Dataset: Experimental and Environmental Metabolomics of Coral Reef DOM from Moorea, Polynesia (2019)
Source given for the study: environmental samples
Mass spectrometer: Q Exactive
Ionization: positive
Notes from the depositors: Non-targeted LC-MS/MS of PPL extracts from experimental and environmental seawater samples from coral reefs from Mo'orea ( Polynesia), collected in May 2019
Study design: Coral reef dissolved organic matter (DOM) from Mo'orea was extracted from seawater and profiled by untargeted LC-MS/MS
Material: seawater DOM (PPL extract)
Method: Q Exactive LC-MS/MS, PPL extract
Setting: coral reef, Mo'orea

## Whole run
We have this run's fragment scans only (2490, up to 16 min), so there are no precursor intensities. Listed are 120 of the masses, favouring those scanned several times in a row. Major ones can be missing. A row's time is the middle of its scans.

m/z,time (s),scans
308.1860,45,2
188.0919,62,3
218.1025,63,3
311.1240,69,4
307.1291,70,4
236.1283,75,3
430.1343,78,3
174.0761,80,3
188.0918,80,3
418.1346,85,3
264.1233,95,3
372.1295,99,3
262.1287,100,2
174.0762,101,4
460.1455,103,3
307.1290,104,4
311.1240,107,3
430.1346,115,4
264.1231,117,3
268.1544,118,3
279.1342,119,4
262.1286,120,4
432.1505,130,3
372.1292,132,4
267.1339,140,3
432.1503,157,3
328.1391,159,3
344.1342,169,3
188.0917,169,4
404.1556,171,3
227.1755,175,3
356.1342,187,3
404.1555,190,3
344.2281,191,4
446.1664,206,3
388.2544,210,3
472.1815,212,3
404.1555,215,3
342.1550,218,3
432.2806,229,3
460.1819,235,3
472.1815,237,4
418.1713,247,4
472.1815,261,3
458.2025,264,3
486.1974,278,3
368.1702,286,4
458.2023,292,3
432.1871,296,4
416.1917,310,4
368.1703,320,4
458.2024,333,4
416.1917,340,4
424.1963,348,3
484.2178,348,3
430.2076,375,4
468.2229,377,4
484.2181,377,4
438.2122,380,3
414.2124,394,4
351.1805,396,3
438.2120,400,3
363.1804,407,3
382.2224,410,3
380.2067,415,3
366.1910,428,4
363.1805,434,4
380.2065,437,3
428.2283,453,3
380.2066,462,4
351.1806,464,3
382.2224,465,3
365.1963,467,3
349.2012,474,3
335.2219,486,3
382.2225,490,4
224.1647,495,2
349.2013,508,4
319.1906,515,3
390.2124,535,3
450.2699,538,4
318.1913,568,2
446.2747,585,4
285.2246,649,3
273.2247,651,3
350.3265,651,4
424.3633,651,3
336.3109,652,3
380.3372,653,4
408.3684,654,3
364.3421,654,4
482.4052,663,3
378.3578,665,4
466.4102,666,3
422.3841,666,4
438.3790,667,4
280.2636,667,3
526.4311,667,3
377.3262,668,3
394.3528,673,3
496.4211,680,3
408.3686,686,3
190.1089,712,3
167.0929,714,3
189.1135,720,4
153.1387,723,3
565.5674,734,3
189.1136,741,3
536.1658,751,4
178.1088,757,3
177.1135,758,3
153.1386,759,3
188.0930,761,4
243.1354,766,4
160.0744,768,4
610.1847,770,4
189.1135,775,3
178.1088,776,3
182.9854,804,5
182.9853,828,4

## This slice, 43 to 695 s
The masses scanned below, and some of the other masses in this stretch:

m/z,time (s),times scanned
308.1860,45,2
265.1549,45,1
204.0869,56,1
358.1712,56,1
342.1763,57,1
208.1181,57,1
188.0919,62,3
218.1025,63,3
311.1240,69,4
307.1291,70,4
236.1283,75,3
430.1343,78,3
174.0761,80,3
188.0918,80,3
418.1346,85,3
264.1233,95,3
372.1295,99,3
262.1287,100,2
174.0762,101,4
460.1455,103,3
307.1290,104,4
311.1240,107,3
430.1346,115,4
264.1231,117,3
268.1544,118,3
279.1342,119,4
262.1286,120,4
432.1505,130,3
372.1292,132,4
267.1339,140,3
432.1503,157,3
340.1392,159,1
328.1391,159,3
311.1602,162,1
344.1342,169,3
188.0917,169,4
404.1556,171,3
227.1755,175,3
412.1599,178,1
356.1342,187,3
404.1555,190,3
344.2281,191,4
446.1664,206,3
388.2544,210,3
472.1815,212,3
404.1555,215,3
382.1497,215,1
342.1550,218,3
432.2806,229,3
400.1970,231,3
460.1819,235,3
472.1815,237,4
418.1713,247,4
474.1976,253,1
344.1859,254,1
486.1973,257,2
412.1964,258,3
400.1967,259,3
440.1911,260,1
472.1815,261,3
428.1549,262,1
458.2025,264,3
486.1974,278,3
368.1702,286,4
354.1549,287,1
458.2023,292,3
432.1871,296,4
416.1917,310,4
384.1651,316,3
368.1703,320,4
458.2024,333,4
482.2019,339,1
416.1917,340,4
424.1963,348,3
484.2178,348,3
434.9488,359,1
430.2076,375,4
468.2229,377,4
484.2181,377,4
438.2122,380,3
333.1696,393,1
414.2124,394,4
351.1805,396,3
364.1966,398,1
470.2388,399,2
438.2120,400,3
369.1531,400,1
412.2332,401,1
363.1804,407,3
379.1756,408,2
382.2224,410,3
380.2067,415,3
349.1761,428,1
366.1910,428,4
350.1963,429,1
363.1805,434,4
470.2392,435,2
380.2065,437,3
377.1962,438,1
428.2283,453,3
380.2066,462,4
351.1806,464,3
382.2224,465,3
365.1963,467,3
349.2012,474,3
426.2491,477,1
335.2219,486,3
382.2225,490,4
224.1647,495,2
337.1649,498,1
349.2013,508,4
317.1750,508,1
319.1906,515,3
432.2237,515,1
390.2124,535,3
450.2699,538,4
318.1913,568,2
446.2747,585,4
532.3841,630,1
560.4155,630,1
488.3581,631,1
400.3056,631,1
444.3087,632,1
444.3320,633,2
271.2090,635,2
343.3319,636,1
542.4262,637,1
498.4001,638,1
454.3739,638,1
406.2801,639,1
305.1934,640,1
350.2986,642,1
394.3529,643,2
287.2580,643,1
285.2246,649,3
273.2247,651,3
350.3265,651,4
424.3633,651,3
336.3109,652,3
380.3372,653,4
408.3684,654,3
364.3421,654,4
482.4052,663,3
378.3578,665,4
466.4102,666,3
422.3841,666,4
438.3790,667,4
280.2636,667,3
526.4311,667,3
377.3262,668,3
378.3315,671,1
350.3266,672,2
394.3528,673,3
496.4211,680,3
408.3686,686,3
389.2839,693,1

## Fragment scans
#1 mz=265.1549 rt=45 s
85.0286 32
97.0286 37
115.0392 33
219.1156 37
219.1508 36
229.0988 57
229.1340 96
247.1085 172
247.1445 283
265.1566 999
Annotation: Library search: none. No formula scored well. Mass differences fit H2O to 247.1445, 2 H2O to 229.1340. Low-mass fragments fit 115.0392 C5H7O3+, 97.0286 C5H5O2+, 85.0286 C4H5O2+.

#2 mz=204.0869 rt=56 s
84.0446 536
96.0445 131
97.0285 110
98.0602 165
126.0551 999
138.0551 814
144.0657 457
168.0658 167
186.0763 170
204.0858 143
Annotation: Composition C8H14NO5+; not identified further. (p = 1.00).
Peak formulas, by exact mass:
84.0446 C4H6NO+
96.0445 C5H6NO+
97.0285 C5H5O2+
98.0602 C5H8NO+
126.0551 C6H8NO2+
138.0551 C7H8NO2+
144.0657 C6H10NO3+
168.0658 C8H10NO3+
186.0763 C8H12NO4+
204.0858 C8H14NO5+ precursor

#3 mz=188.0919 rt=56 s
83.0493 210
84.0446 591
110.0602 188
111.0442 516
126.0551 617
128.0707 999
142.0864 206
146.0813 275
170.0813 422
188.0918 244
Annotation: Composition C8H14NO4+; not identified further. (p = 1.00). Class: Organooxygen compounds.
Peak formulas, by exact mass:
83.0493 C5H7O+
84.0446 C4H6NO+
110.0602 C6H8NO+
111.0442 C6H7O2+
126.0551 C6H8NO2+
128.0707 C6H10NO2+
142.0864 C7H12NO2+
146.0813 C6H12NO3+
170.0813 C8H12NO3+
188.0918 C8H14NO4+ precursor

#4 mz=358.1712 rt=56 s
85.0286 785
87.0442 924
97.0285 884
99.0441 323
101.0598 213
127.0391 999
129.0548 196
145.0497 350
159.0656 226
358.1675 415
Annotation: Ion C13H28NO10+, likely [M+NH4]+ of C13H24O10; structure open. (p = 0.99).
Peak formulas, by exact mass:
85.0286 C4H5O2+
87.0442 C4H7O2+
97.0285 C5H5O2+
99.0441 C5H7O2+
101.0598 C5H9O2+
127.0391 C6H7O3+
129.0548 C6H9O3+
145.0497 C6H9O4+
159.0656 C7H11O4+
358.1675 C13H28NO10+ precursor

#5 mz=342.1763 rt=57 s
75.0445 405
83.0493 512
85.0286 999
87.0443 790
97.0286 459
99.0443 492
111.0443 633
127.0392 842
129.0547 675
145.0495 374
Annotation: Ion C13H28NO9+, likely [M+NH4]+ of C13H24O9; structure open. (p = 0.97).
Peak formulas, by exact mass:
75.0445 C3H7O2+
83.0493 C5H7O+
85.0286 C4H5O2+
87.0443 C4H7O2+
97.0286 C5H5O2+
99.0443 C5H7O2+
111.0443 C6H7O2+
127.0392 C6H7O3+
129.0547 C6H9O3+
145.0495 C6H9O4+

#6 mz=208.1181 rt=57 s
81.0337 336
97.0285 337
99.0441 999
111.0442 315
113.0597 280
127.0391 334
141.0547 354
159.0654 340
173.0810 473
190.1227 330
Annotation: Composition C8H18NO5+; not identified further. (p = 1.00).
Peak formulas, by exact mass:
81.0337 C5H5O+
97.0285 C5H5O2+
99.0441 C5H7O2+
111.0442 C6H7O2+
113.0597 C6H9O2+
127.0391 C6H7O3+
141.0547 C7H9O3+
159.0654 C7H11O4+
173.0810 C8H13O4+

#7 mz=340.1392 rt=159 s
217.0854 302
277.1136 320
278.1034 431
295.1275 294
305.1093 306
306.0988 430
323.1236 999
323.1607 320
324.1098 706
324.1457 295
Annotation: Composition C16H22NO7+; not identified further.

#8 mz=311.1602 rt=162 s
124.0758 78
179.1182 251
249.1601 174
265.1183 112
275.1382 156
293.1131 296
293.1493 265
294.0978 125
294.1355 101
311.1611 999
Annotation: Best ion formula, uncertain: C15H23N2O5+. (p = 0.65).
Peak formulas, by exact mass:
124.0758 C7H10NO+
179.1182 C10H15N2O+
249.1601 C14H21N2O2+
265.1183 C13H17N2O4+
293.1493 C15H21N2O4+
311.1611 C15H23N2O5+ precursor

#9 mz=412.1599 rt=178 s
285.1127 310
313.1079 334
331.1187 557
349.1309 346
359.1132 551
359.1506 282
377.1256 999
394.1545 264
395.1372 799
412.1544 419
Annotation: Ion C19H26NO9+, likely [M+NH4]+ of C19H22O9; structure open.

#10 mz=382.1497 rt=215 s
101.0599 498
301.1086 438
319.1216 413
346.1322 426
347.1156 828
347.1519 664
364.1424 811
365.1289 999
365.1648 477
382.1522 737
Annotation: Best ion formula, uncertain: C18H24NO8+. Another ion of the same compound would help confirm this.

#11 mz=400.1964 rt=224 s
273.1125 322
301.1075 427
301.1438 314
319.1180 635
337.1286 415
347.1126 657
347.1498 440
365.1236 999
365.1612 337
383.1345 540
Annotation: Ion C19H30NO8+, likely [M+NH4]+ of C19H26O8; structure open. (p = 0.94).
Peak formulas, by exact mass:
273.1125 C16H17O4+
301.1075 C17H17O5+
301.1438 C18H21O4+
319.1180 C17H19O6+
337.1286 C17H21O7+
347.1498 C19H23O6+

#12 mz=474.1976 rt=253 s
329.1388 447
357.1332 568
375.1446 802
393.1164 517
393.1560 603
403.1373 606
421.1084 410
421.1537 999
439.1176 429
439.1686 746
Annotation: Ion C21H32NO11+, likely [M+NH4]+ of C21H28O11; structure open. (p = 0.94).
Peak formulas, by exact mass:
329.1388 C19H21O5+
357.1332 C20H21O6+
375.1446 C20H23O7+
393.1560 C20H25O8+

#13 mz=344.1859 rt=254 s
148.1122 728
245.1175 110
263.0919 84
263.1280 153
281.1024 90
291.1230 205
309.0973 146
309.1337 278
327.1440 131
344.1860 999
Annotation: Best ion formula, uncertain: C20H26NO4+.

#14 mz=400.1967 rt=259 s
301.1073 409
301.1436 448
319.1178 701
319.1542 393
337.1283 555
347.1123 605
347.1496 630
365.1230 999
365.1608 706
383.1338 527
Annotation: Ion C19H30NO8+, likely [M+NH4]+ of C19H26O8; structure open. (p = 0.95).
Peak formulas, by exact mass:
301.1073 C17H17O5+
301.1436 C18H21O4+
319.1178 C17H19O6+
319.1542 C18H23O5+
337.1283 C17H21O7+
347.1496 C19H23O6+
365.1608 C19H25O7+

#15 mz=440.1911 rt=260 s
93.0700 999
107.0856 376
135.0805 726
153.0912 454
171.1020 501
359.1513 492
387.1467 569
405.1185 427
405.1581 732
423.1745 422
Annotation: Best ion formula, uncertain: C21H30NO9+.

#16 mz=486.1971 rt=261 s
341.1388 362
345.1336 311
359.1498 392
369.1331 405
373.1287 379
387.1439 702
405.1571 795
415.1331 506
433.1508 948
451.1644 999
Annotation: Composition C22H32NO11+; not identified further. (p = 1.00).
Peak formulas, by exact mass:
341.1388 C20H21O5+
345.1336 C19H21O6+
359.1498 C20H23O6+
369.1331 C21H21O6+
373.1287 C20H21O7+
387.1439 C21H23O7+
433.1508 C22H25O9+

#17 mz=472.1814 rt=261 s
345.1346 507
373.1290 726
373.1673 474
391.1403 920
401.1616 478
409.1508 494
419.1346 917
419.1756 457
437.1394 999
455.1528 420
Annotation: Ion C21H30NO11+, likely [M+NH4]+ of C21H26O11; structure open. (p = 0.96).
Peak formulas, by exact mass:
345.1346 C19H21O6+
373.1290 C20H21O7+
391.1403 C20H23O8+
409.1508 C20H25O9+
419.1346 C21H23O9+

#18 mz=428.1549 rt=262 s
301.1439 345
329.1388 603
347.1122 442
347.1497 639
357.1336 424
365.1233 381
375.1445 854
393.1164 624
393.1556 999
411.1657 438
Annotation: Ion C19H26NO10+, likely [M+NH4]+ of C19H22O10; structure open. (p = 0.91).
Peak formulas, by exact mass:
301.1439 C18H21O4+
347.1122 C18H19O7+
365.1233 C18H21O8+

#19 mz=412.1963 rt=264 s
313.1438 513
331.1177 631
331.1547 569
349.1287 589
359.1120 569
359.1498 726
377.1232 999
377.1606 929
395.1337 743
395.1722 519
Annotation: Ion C20H30NO8+, likely [M+NH4]+ of C20H26O8; structure open. (p = 0.96).
Peak formulas, by exact mass:
313.1438 C19H21O4+
331.1177 C18H19O6+
331.1547 C19H23O5+
349.1287 C18H21O7+
359.1498 C20H23O6+
377.1606 C20H25O7+

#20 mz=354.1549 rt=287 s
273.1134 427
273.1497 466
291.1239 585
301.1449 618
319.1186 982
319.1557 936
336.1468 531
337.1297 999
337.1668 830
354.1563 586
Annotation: Composition C17H24NO7+; not identified further.

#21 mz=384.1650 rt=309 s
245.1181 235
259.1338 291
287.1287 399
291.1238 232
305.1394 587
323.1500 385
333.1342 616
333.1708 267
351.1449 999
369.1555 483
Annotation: Best ion formula, uncertain: C18H26NO8+. (p = 0.66).
Peak formulas, by exact mass:
245.1181 C15H17O3+
259.1338 C16H19O3+
287.1287 C17H19O4+
291.1238 C16H19O5+
305.1394 C17H21O5+
323.1500 C17H23O6+

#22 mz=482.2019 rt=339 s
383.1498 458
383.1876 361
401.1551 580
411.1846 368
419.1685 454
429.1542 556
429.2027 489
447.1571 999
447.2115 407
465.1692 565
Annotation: Best ion formula, uncertain: C23H32NO10+.

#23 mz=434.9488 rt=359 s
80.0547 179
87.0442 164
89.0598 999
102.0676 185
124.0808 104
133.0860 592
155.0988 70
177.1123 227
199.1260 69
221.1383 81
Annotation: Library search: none. No formula scored well. Low-mass fragments fit 133.0860 C6H13O3+, 89.0598 C4H9O2+, 87.0442 C4H7O2+. Often a marker: 133.0860 (polyethylene glycol unit), 89.0598 (polyethylene glycol unit); isomers are possible.

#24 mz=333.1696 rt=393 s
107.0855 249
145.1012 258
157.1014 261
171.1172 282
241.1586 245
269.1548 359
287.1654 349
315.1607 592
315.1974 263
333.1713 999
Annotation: Composition C19H25O5+; not identified further. (p = 1.00).
Peak formulas, by exact mass:
107.0855 C8H11+
145.1012 C11H13+
157.1014 C12H13+
171.1172 C13H15+
241.1586 C17H21O+
269.1548 C18H21O2+
287.1654 C18H23O3+
333.1713 C19H25O5+ precursor

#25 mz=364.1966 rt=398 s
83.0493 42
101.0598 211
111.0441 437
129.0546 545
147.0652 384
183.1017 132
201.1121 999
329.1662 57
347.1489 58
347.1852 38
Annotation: [M+NH4]+ of C16H26O8; a weak lead is 6-[4-(5-carboxypentanoyloxy)butoxy]-6-oxohexanoic acid, O=C(O)CCCCC(=O)OCCCCOC(=O)CCCCC(=O)O or something close to it. (p = 0.51). Class: Carboxylic acids and derivatives.
Peak formulas, by exact mass:
83.0493 C5H7O+
101.0598 C5H9O2+
111.0441 C6H7O2+
129.0546 C6H9O3+
147.0652 C6H11O4+
183.1017 C10H15O3+
201.1121 C10H17O4+
Possible structures for C16H26O8 [M+NH4]+ (probability):
6-[4-(5-carboxypentanoyloxy)butoxy]-6-oxohexanoic acid, O=C(O)CCCCC(=O)OCCCCOC(=O)CCCCC(=O)O (41%)
6-[3-(5-carboxypentanoyloxy)butoxy]-6-oxohexanoic acid, CC(CCOC(=O)CCCCC(=O)O)OC(=O)CCCCC(=O)O (15%)
other (44%)

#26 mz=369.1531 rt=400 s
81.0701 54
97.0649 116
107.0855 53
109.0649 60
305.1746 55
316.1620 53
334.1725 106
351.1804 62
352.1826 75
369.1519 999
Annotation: Appears at about the same time as scan 25, and the two masses fit one molecule, C16H26O8, as [M+NH4]+ there and [M+Na]+ here. That would make the ion C16H26NaO8+.
Peak formulas, by exact mass:
81.0701 C6H9+
97.0649 C6H9O+
107.0855 C8H11+
109.0649 C7H9O+
369.1519 C16H26NaO8+ precursor

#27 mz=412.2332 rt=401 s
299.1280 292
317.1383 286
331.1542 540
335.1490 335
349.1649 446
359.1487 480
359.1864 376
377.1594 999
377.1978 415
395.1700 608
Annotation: Ion C21H34NO7+, likely [M+NH4]+ of C21H30O7; structure open. (p = 0.72).
Peak formulas, by exact mass:
299.1280 C18H19O4+
317.1383 C18H21O5+
331.1542 C19H23O5+
335.1490 C18H23O6+
349.1649 C19H25O6+
359.1864 C21H27O5+

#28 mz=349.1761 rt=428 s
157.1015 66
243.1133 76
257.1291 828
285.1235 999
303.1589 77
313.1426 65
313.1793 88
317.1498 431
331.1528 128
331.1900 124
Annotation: Ion C18H25N2O5+, likely [M+H]+ of C18H24N2O5; structure open. (p = 0.89).
Peak formulas, by exact mass:
157.1015 C12H13+
243.1133 C14H15N2O2+
257.1291 C15H17N2O2+
285.1235 C16H17N2O3+
317.1498 C17H21N2O4+

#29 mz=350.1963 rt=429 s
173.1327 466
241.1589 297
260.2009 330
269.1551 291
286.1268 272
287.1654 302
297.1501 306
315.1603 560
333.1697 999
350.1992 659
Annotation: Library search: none. Tentative formulas, best first: C19H28NO5+, score 0.93. Assuming C19H28NO5+: fragments: 333.1697 C19H25O5+, 315.1603 C19H23O4+, 287.1654 C18H23O3+, 260.2009 C17H26NO+, 241.1589 C17H21O+, 173.1327 C13H17+. Mass differences fit NH3 to 333.1697, H2O + NH3 to 315.1603.

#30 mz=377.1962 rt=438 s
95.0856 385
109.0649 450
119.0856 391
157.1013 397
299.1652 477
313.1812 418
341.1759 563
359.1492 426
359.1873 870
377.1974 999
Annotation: Ion C21H29O6+, likely [M+H]+ of C21H28O6; structure open. (p = 0.89). Class: Prenol lipids.
Peak formulas, by exact mass:
95.0856 C7H11+
109.0649 C7H9O+
119.0856 C9H11+
157.1013 C12H13+
299.1652 C19H23O3+
313.1812 C20H25O3+
341.1759 C21H25O4+
377.1974 C21H29O6+ precursor

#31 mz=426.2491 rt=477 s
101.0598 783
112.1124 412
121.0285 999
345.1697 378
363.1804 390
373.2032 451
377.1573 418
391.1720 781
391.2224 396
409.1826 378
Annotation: Composition C22H36NO7+; not identified further. This scan alone may not settle the call. (p = 0.97).
Peak formulas, by exact mass:
101.0598 C5H9O2+
121.0285 C7H5O2+
345.1697 C20H25O5+
363.1804 C20H27O6+

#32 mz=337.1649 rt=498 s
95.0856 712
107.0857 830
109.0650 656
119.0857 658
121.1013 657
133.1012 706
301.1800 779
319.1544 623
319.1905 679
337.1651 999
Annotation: Ion C18H25O6+, likely [M+H]+ of C18H24O6; structure open. (p = 0.71).
Peak formulas, by exact mass:
95.0856 C7H11+
107.0857 C8H11+
109.0650 C7H9O+
119.0857 C9H11+
121.1013 C9H13+
133.1012 C10H13+
319.1544 C18H23O5+
337.1651 C18H25O6+ precursor

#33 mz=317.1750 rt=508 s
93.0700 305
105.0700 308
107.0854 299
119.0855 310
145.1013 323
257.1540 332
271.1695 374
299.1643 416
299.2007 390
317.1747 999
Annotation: Ion C19H25O4+, likely [M+H]+ of C19H24O4; structure open. (p = 0.73).
Peak formulas, by exact mass:
93.0700 C7H9+
105.0700 C8H9+
107.0854 C8H11+
119.0855 C9H11+
145.1013 C11H13+
257.1540 C17H21O2+
271.1695 C18H23O2+
299.1643 C19H23O3+
317.1747 C19H25O4+ precursor

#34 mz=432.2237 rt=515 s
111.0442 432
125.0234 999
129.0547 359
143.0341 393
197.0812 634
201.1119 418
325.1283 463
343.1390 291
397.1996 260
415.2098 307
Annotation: Ion C20H34NO9+, likely [M+NH4]+ of C20H30O9; structure open. This scan alone may not settle the call. (p = 0.87).
Peak formulas, by exact mass:
111.0442 C6H7O2+
125.0234 C6H5O3+
129.0547 C6H9O3+
143.0341 C6H7O4+
197.0812 C10H13O4+
201.1119 C10H17O4+
343.1390 C16H23O8+

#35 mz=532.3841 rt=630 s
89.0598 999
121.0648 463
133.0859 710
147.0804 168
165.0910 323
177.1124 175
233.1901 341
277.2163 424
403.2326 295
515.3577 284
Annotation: Likely CC(C)(C)CC(C)(C)c1ccc(OCCOCCOCCOCCOCCOCCOCCO)cc1 (C28H50O8, [M+NH4]+). (p = 0.78).
Peak formulas, by exact mass:
121.0648 C8H9O+
147.0804 C10H11O+
165.0910 C10H13O2+
233.1901 C16H25O+ (*CCOc1ccc(C(C)(C)CC(C)(C)C)cc1)
277.2163 C18H29O2+ (*CCOCCOc1ccc(C(C)(C)CC(C)(C)C)cc1)
403.2326 C20H35O8+ (*c1ccc(OCCOCCOCCOCCOCCOCCOCCO)cc1)
515.3577 C28H51O8+
Possible structures for C28H50O8 [M+NH4]+ (probability):
CC(C)(C)CC(C)(C)c1ccc(OCCOCCOCCOCCOCCOCCOCCO)cc1 (78%)
other (22%)

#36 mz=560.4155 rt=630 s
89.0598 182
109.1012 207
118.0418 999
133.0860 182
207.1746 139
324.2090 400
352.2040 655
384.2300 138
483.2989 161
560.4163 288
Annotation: Ion C30H58NO8+, likely [M+NH4]+ of C30H54O8; structure open. (p = 0.90). Class: Benzene and substituted derivatives. This scan alone may not settle the call.
Peak formulas, by exact mass:
109.1012 C8H13+
118.0418 C8H6O+•
207.1746 C14H23O+
560.4163 C30H58NO8+ precursor
Possible structures for C30H54O8 [M+NH4]+ (probability):
CCOCCOCCOCCOCCOCCOCCOCCOc1ccc(C(C)(C)CC(C)(C)C)cc1 (49%)
other (51%)

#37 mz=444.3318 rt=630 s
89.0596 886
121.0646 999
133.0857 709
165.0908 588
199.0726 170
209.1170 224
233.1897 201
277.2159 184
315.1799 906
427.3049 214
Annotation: Likely CC(C)(C)CC(C)(C)c1ccc(OCCOCCOCCOCCOCCO)cc1 (C24H42O6, [M+NH4]+). (p = 0.76). Class: Benzene and substituted derivatives.
Peak formulas, by exact mass:
121.0646 C8H9O+
165.0908 C10H13O2+
209.1170 C12H17O3+
233.1897 C16H25O+ (*CCOc1ccc(C(C)(C)CC(C)(C)C)cc1)
315.1799 C16H27O6+ (*c1ccc(OCCOCCOCCOCCOCCO)cc1)
427.3049 C24H43O6+
Possible structures for C24H42O6 [M+NH4]+ (probability):
CC(C)(C)CC(C)(C)c1ccc(OCCOCCOCCOCCOCCO)cc1 (76%)
other (24%)

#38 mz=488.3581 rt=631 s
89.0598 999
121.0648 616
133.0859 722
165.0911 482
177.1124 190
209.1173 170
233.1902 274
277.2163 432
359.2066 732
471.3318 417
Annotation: Likely CC(C)(C)CC(C)(C)c1ccc(OCCOCCOCCOCCOCCOCCO)cc1 (C26H46O7, [M+NH4]+). (p = 0.78). Class: Benzene and substituted derivatives.
Peak formulas, by exact mass:
121.0648 C8H9O+
165.0911 C10H13O2+
209.1173 C12H17O3+
233.1902 C16H25O+ (*CCOc1ccc(C(C)(C)CC(C)(C)C)cc1)
359.2066 C18H31O7+ (*c1ccc(OCCOCCOCCOCCOCCOCCO)cc1)
471.3318 C26H47O7+
Possible structures for C26H46O7 [M+NH4]+ (probability):
CC(C)(C)CC(C)(C)c1ccc(OCCOCCOCCOCCOCCOCCO)cc1 (78%)
other (22%)

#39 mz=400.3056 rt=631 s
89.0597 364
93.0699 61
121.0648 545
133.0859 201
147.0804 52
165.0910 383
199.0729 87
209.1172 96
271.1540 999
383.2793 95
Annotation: Likely Triton X-45(n=4), CC(C)(C)CC(C)(C)c1ccc(OCCOCCOCCOCCO)cc1 (C22H38O5, [M+NH4]+). (p = 0.78). Class: Benzene and substituted derivatives.
Peak formulas, by exact mass:
93.0699 C7H9+
121.0648 C8H9O+
147.0804 C10H11O+
165.0910 C10H13O2+
209.1172 C12H17O3+
271.1540 C14H23O5+ (*c1ccc(OCCOCCOCCOCCO)cc1)
383.2793 C22H39O5+
Possible structures for C22H38O5 [M+NH4]+ (probability):
Triton X-45(n=4), CC(C)(C)CC(C)(C)c1ccc(OCCOCCOCCOCCO)cc1 (78%)
other (22%)

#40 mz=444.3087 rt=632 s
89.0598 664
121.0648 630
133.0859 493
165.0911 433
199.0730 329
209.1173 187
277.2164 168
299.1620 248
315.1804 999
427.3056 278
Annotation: Best ion formula, uncertain: C20H47NO7P+. This scan alone may not settle the call. (p = 0.83).
Peak formulas, by exact mass:
89.0598 C4H9O2+
121.0648 C8H9O+
133.0859 C6H13O3+
165.0911 C10H13O2+
199.0730 C6H16O5P+
209.1173 C12H17O3+
277.2164 C18H29O2+
299.1620 C12H28O6P+

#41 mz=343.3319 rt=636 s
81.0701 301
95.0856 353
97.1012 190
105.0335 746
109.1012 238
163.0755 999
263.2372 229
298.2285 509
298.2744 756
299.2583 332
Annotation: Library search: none. Tentative formulas, best first: C20H43N2O2+, score 0.25. Mass differences fit C2H7N to 298.2744. Low-mass fragments fit 109.1012 C8H13+, 97.1012 C7H13+, 95.0856 C7H11+, 81.0701 C6H9+.

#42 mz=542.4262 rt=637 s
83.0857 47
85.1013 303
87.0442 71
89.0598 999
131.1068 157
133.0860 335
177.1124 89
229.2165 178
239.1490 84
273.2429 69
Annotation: [M+NH4]+ of C27H56O9; a weak lead is CCCCCCCCCCCOCCOCCOCCOCCOCCOCCOCCOCCO or something close to it. (p = 0.50). Class: Organooxygen compounds.
Peak formulas, by exact mass:
83.0857 C6H11+
85.1013 C6H13+
87.0442 C4H7O2+
89.0598 C4H9O2+
131.1068 C7H15O2+
133.0860 C6H13O3+
177.1124 C8H17O4+
229.2165 C14H29O2+
239.1490 C10H23O6+
273.2429 C16H33O3+

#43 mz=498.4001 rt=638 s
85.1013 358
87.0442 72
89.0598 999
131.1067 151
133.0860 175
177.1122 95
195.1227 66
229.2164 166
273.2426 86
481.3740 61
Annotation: [M+NH4]+ of C25H52O8; a weak lead is CCCCCCCCCCCOCCOCCOCCOCCOCCOCCOCCO or something close to it. (p = 0.51). Class: Organooxygen compounds.
Peak formulas, by exact mass:
85.1013 C6H13+
87.0442 C4H7O2+
89.0598 C4H9O2+
131.1067 C7H15O2+
133.0860 C6H13O3+
177.1122 C8H17O4+
195.1227 C8H19O5+
229.2164 C14H29O2+
273.2426 C16H33O3+
481.3740 C25H53O8+

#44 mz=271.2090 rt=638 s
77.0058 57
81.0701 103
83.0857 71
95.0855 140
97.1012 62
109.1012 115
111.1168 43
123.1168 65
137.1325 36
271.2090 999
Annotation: Ion C16H31OS+, likely [M+H]+ of C16H30OS; structure open. (p = 0.88).
Peak formulas, by exact mass:
77.0058 C2H5OS+
81.0701 C6H9+
83.0857 C6H11+
95.0855 C7H11+
97.1012 C7H13+
109.1012 C8H13+
111.1168 C8H15+
123.1168 C9H15+
137.1325 C10H17+
271.2090 C16H31OS+ precursor

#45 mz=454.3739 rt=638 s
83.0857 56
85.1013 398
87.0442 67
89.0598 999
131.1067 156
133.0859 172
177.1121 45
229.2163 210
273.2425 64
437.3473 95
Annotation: [M+NH4]+ of C23H48O7; a weak lead is CCCCCCCCCCCOCCOCCOCCOCCOCCOCCO or something close to it. (p = 0.51). Class: Organooxygen compounds.
Peak formulas, by exact mass:
83.0857 C6H11+
85.1013 C6H13+
87.0442 C4H7O2+
89.0598 C4H9O2+
131.1067 C7H15O2+
133.0859 C6H13O3+
177.1121 C8H17O4+
229.2163 C14H29O2+
437.3473 C23H49O7+

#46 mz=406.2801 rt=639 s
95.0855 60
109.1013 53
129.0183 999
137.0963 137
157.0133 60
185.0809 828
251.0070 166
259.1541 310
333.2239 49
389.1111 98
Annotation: [M+NH4]+ of C20H36O7; a weak lead is CCCCCCOC(=O)C(O)(CC(=O)OCCCC)CC(=O)OCCCC or something close to it. (p = 0.53). Class: Carboxylic acids and derivatives.
Peak formulas, by exact mass:
95.0855 C7H11+
109.1013 C8H13+
129.0183 C5H5O4+
137.0963 C9H13O+
157.0133 C6H5O5+
185.0809 C9H13O4+
259.1541 C13H23O5+
Possible structures for C20H36O7 [M+NH4]+ (probability):
CCCCCCOC(=O)C(O)(CC(=O)OCCCC)CC(=O)OCCCC (25%)
CCCCCCOC(=O)CC(O)(CC(=O)OCCCC)C(=O)OCCCC (in silico) (10%)
other (65%)

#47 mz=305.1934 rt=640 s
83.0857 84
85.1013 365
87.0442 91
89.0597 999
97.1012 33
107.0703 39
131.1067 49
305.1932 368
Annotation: Best ion formula, uncertain: C19H29OS+. This scan alone may not settle the call. Some main peaks are unassigned, so the spectrum may be mixed.

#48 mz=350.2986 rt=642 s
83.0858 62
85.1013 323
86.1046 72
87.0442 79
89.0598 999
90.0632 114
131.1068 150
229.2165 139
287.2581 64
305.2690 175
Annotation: Ion C19H41O5+, likely [M+H]+ of C19H40O5; structure open. (p = 0.85) Class: Organooxygen compounds. What was isolated is the M+1 isotope of that ion.

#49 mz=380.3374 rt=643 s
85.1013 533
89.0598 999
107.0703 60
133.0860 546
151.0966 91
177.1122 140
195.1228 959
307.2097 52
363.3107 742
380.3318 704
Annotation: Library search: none. No formula scored well. Mass differences fit NH3 to 363.3107. Low-mass fragments fit 151.0966 C6H15O4+, 133.0860 C6H13O3+, 107.0703 C4H11O3+, 89.0598 C4H9O2+, 85.1013 C6H13+. Often a marker: 133.0860 (polyethylene glycol unit), 89.0598 (polyethylene glycol unit); isomers are possible.

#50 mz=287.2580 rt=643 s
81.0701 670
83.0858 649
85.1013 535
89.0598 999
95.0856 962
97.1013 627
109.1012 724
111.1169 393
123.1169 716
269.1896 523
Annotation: Ion C17H35O3+, likely [M+H]+ of C17H34O3; structure open. (p = 0.84).
Peak formulas, by exact mass:
81.0701 C6H9+
83.0858 C6H11+
85.1013 C6H13+
95.0856 C7H11+
97.1013 C7H13+
109.1012 C8H13+
111.1169 C8H15+
123.1169 C9H15+

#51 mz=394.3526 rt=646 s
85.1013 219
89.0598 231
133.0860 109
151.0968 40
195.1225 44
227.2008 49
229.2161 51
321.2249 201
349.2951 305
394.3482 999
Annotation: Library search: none. No formula scored well. Mass differences fit C2H7N to 349.2951. Low-mass fragments fit 151.0968 C6H15O4+, 133.0860 C6H13O3+, 89.0598 C4H9O2+, 85.1013 C6H13+. Often a marker: 133.0860 (polyethylene glycol unit), 89.0598 (polyethylene glycol unit); isomers are possible.

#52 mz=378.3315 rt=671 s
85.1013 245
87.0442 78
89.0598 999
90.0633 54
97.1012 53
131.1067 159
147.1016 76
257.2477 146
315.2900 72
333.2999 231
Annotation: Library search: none. No formula scored well. Low-mass fragments fit 147.1016 C7H15O3+, 131.1067 C7H15O2+, 97.1012 C7H13+, 89.0598 C4H9O2+, 87.0442 C4H7O2+, 85.1013 C6H13+. Often a marker: 89.0598 (polyethylene glycol unit); isomers are possible.

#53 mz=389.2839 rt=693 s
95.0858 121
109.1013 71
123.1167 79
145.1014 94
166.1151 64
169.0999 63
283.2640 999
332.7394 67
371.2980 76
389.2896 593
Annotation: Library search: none. No formula scored well. Low-mass fragments fit 145.1014 C11H13+, 123.1167 C9H15+, 109.1013 C8H13+, 95.0858 C7H11+.

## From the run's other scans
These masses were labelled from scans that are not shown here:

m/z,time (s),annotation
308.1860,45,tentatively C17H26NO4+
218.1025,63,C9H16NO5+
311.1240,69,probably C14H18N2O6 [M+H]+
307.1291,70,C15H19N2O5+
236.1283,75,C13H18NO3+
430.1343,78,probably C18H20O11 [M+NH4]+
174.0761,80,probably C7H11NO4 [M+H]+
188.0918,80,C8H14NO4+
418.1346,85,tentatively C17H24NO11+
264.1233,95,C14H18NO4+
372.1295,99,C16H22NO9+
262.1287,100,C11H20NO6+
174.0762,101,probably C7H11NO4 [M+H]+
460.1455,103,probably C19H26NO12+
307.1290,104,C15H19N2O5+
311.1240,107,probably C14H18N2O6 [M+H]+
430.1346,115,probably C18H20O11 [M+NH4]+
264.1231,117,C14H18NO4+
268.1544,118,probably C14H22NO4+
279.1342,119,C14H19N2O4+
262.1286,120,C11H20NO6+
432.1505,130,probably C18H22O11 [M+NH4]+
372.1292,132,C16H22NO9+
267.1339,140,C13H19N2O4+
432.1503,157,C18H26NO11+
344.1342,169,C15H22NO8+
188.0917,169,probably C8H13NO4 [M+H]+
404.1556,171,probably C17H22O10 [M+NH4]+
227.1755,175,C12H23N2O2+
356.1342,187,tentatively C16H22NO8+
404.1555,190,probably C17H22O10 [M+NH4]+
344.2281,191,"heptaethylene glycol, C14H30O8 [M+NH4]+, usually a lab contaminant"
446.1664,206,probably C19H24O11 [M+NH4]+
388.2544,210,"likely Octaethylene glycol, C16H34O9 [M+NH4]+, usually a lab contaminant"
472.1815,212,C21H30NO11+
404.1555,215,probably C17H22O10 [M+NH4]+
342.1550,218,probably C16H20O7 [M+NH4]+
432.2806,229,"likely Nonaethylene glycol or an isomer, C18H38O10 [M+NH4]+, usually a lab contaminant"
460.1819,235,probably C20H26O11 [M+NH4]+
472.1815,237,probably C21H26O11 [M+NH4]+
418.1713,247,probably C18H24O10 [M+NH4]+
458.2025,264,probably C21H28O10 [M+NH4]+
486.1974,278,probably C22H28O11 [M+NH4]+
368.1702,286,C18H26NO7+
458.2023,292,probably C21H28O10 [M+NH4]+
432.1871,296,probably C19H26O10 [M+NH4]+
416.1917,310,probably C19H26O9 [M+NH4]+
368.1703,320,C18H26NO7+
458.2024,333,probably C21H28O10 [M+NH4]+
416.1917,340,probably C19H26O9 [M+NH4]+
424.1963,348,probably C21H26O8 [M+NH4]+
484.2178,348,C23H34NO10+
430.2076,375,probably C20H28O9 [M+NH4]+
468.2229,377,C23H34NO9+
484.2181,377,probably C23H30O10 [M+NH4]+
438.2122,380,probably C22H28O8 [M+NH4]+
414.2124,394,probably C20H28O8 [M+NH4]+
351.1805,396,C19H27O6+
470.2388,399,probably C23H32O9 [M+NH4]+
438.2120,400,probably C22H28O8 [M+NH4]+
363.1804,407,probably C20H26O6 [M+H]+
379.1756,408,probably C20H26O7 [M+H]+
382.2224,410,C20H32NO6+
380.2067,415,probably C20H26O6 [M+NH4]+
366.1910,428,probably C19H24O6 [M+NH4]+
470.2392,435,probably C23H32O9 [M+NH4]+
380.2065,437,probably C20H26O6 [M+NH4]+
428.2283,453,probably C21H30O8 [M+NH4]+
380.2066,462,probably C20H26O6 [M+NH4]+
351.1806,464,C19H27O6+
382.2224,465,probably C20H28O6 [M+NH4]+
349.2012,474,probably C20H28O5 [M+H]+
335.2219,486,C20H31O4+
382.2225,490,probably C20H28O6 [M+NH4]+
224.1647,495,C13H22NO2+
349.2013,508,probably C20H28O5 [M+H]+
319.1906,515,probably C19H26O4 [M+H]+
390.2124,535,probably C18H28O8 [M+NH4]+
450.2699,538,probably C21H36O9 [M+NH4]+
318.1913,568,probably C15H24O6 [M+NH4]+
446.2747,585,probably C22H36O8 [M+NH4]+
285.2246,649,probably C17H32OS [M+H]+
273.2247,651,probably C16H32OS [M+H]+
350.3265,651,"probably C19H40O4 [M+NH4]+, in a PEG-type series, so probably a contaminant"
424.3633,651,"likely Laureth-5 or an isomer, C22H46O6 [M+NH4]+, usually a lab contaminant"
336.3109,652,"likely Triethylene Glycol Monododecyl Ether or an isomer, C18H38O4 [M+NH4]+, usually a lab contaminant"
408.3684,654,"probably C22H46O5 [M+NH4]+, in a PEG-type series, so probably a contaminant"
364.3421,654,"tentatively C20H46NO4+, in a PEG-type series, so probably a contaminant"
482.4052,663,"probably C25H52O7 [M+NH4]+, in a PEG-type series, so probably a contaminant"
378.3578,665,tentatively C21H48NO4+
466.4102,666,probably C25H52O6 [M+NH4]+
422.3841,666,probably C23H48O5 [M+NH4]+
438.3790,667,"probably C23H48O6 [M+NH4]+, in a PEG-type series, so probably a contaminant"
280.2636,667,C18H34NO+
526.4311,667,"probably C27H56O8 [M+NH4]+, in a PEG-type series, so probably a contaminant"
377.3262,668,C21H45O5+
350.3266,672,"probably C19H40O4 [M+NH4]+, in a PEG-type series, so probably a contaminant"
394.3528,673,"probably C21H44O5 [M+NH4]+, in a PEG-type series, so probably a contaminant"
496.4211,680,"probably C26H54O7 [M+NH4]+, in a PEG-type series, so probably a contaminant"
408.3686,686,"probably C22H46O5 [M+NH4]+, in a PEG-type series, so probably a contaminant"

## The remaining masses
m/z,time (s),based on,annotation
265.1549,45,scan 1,unassigned
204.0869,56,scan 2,C8H14NO5+
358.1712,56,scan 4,probably C13H24O10 [M+NH4]+
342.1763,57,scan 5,probably C13H24O9 [M+NH4]+
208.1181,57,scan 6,C8H18NO5+
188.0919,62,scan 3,C8H14NO4+
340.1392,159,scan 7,probably C16H22NO7+
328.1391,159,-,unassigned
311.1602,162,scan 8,tentatively C15H23N2O5+
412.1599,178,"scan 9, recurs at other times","probably C19H22O9 [M+NH4]+ (perhaps background, or a peak's tail)"
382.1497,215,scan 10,tentatively C18H24NO8+
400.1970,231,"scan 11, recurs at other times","probably C19H26O8 [M+NH4]+ (perhaps background, or a peak's tail)"
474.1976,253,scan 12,probably C21H28O11 [M+NH4]+
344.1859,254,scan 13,tentatively C20H26NO4+
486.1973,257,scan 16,C22H32NO11+
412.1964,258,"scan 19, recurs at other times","probably C20H26O8 [M+NH4]+ (perhaps background, or a peak's tail)"
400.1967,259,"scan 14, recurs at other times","probably C19H26O8 [M+NH4]+ (perhaps background, or a peak's tail)"
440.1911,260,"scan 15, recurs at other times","tentatively C21H30NO9+ (perhaps background, or a peak's tail)"
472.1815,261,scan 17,probably C21H26O11 [M+NH4]+
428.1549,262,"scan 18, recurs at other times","probably C19H22O10 [M+NH4]+ (perhaps background, or a peak's tail)"
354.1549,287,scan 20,probably C17H24NO7+
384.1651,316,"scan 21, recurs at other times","tentatively C18H26NO8+ (perhaps background, or a peak's tail)"
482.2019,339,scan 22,tentatively C23H32NO10+
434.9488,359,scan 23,unassigned
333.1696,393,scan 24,C19H25O5+
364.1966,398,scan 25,"tentatively 6-[4-(5-carboxypentanoyloxy)butoxy]-6-oxohexanoic acid or an isomer, C16H26O8 [M+NH4]+, usually a lab contaminant"
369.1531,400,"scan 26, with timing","probably [M+Na]+ of the molecule that gives 364.1966 (C16H26O8), usually a lab contaminant"
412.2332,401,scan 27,probably C21H30O7 [M+NH4]+
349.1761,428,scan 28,probably C18H24N2O5 [M+H]+
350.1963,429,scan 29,unassigned
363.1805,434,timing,probably [M+H]+ of the molecule that gives 380.2065 (C20H26O6)
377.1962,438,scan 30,probably C21H28O6 [M+H]+
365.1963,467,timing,probably [M+H]+ of the molecule that gives 382.2224 (C20H28O6)
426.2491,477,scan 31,probably C22H36NO7+
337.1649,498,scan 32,probably C18H24O6 [M+H]+
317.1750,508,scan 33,probably C19H24O4 [M+H]+
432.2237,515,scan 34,probably C20H30O9 [M+NH4]+
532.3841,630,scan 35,"likely CC(C)(C)CC(C)(C)c1ccc(OCCOCCOCCOCCOCCOCCOCCO)cc1, C28H50O8 [M+NH4]+, usually a lab contaminant"
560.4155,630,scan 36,probably C30H54O8 [M+NH4]+
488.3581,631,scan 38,"likely CC(C)(C)CC(C)(C)c1ccc(OCCOCCOCCOCCOCCOCCO)cc1, C26H46O7 [M+NH4]+, usually a lab contaminant"
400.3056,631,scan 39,"likely Triton X-45(n=4), C22H38O5 [M+NH4]+, usually a lab contaminant"
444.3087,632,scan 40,tentatively C20H47NO7P+
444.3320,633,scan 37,"likely CC(C)(C)CC(C)(C)c1ccc(OCCOCCOCCOCCOCCO)cc1, C24H42O6 [M+NH4]+, usually a lab contaminant"
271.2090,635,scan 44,probably C16H30OS [M+H]+
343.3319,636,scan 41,unassigned
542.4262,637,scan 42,"tentatively CCCCCCCCCCCOCCOCCOCCOCCOCCOCCOCCOCCO or an isomer, C27H56O9 [M+NH4]+, usually a lab contaminant"
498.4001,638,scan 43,"tentatively CCCCCCCCCCCOCCOCCOCCOCCOCCOCCOCCO or an isomer, C25H52O8 [M+NH4]+, usually a lab contaminant"
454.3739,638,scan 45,"tentatively CCCCCCCCCCCOCCOCCOCCOCCOCCOCCO or an isomer, C23H48O7 [M+NH4]+, usually a lab contaminant"
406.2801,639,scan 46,"tentatively CCCCCCOC(=O)C(O)(CC(=O)OCCCC)CC(=O)OCCCC or an isomer, C20H36O7 [M+NH4]+, usually a lab contaminant"
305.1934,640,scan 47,tentatively C19H29OS+ (the spectrum may be mixed)
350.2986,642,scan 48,perhaps an isotope peak of C19H41O5+
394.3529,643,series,"likely an ethoxylated polymer, one of a series 44.026 Da apart in neutral mass"
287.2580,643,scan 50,probably C17H34O3 [M+H]+
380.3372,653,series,"likely an ethoxylated polymer, one of a series 44.026 Da apart in neutral mass"
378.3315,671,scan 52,unassigned
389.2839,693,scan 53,unassigned

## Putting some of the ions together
- At 398 s, 2 masses probably come from one molecule, tentatively 6-[4-(5-carboxypentanoyloxy)butoxy]-6-oxohexanoic acid or an isomer (C16H26O8), usually a lab contaminant: 364.1966 [M+NH4]+ and 369.1531 [M+Na]+.
- At 437 s, 2 masses probably come from one molecule, C20H26O6: 380.2065 [M+NH4]+ and 363.1805 [M+H]+.
- At 465 s, 2 masses probably come from one molecule, C20H28O6: 382.2224 [M+NH4]+ and 365.1963 [M+H]+.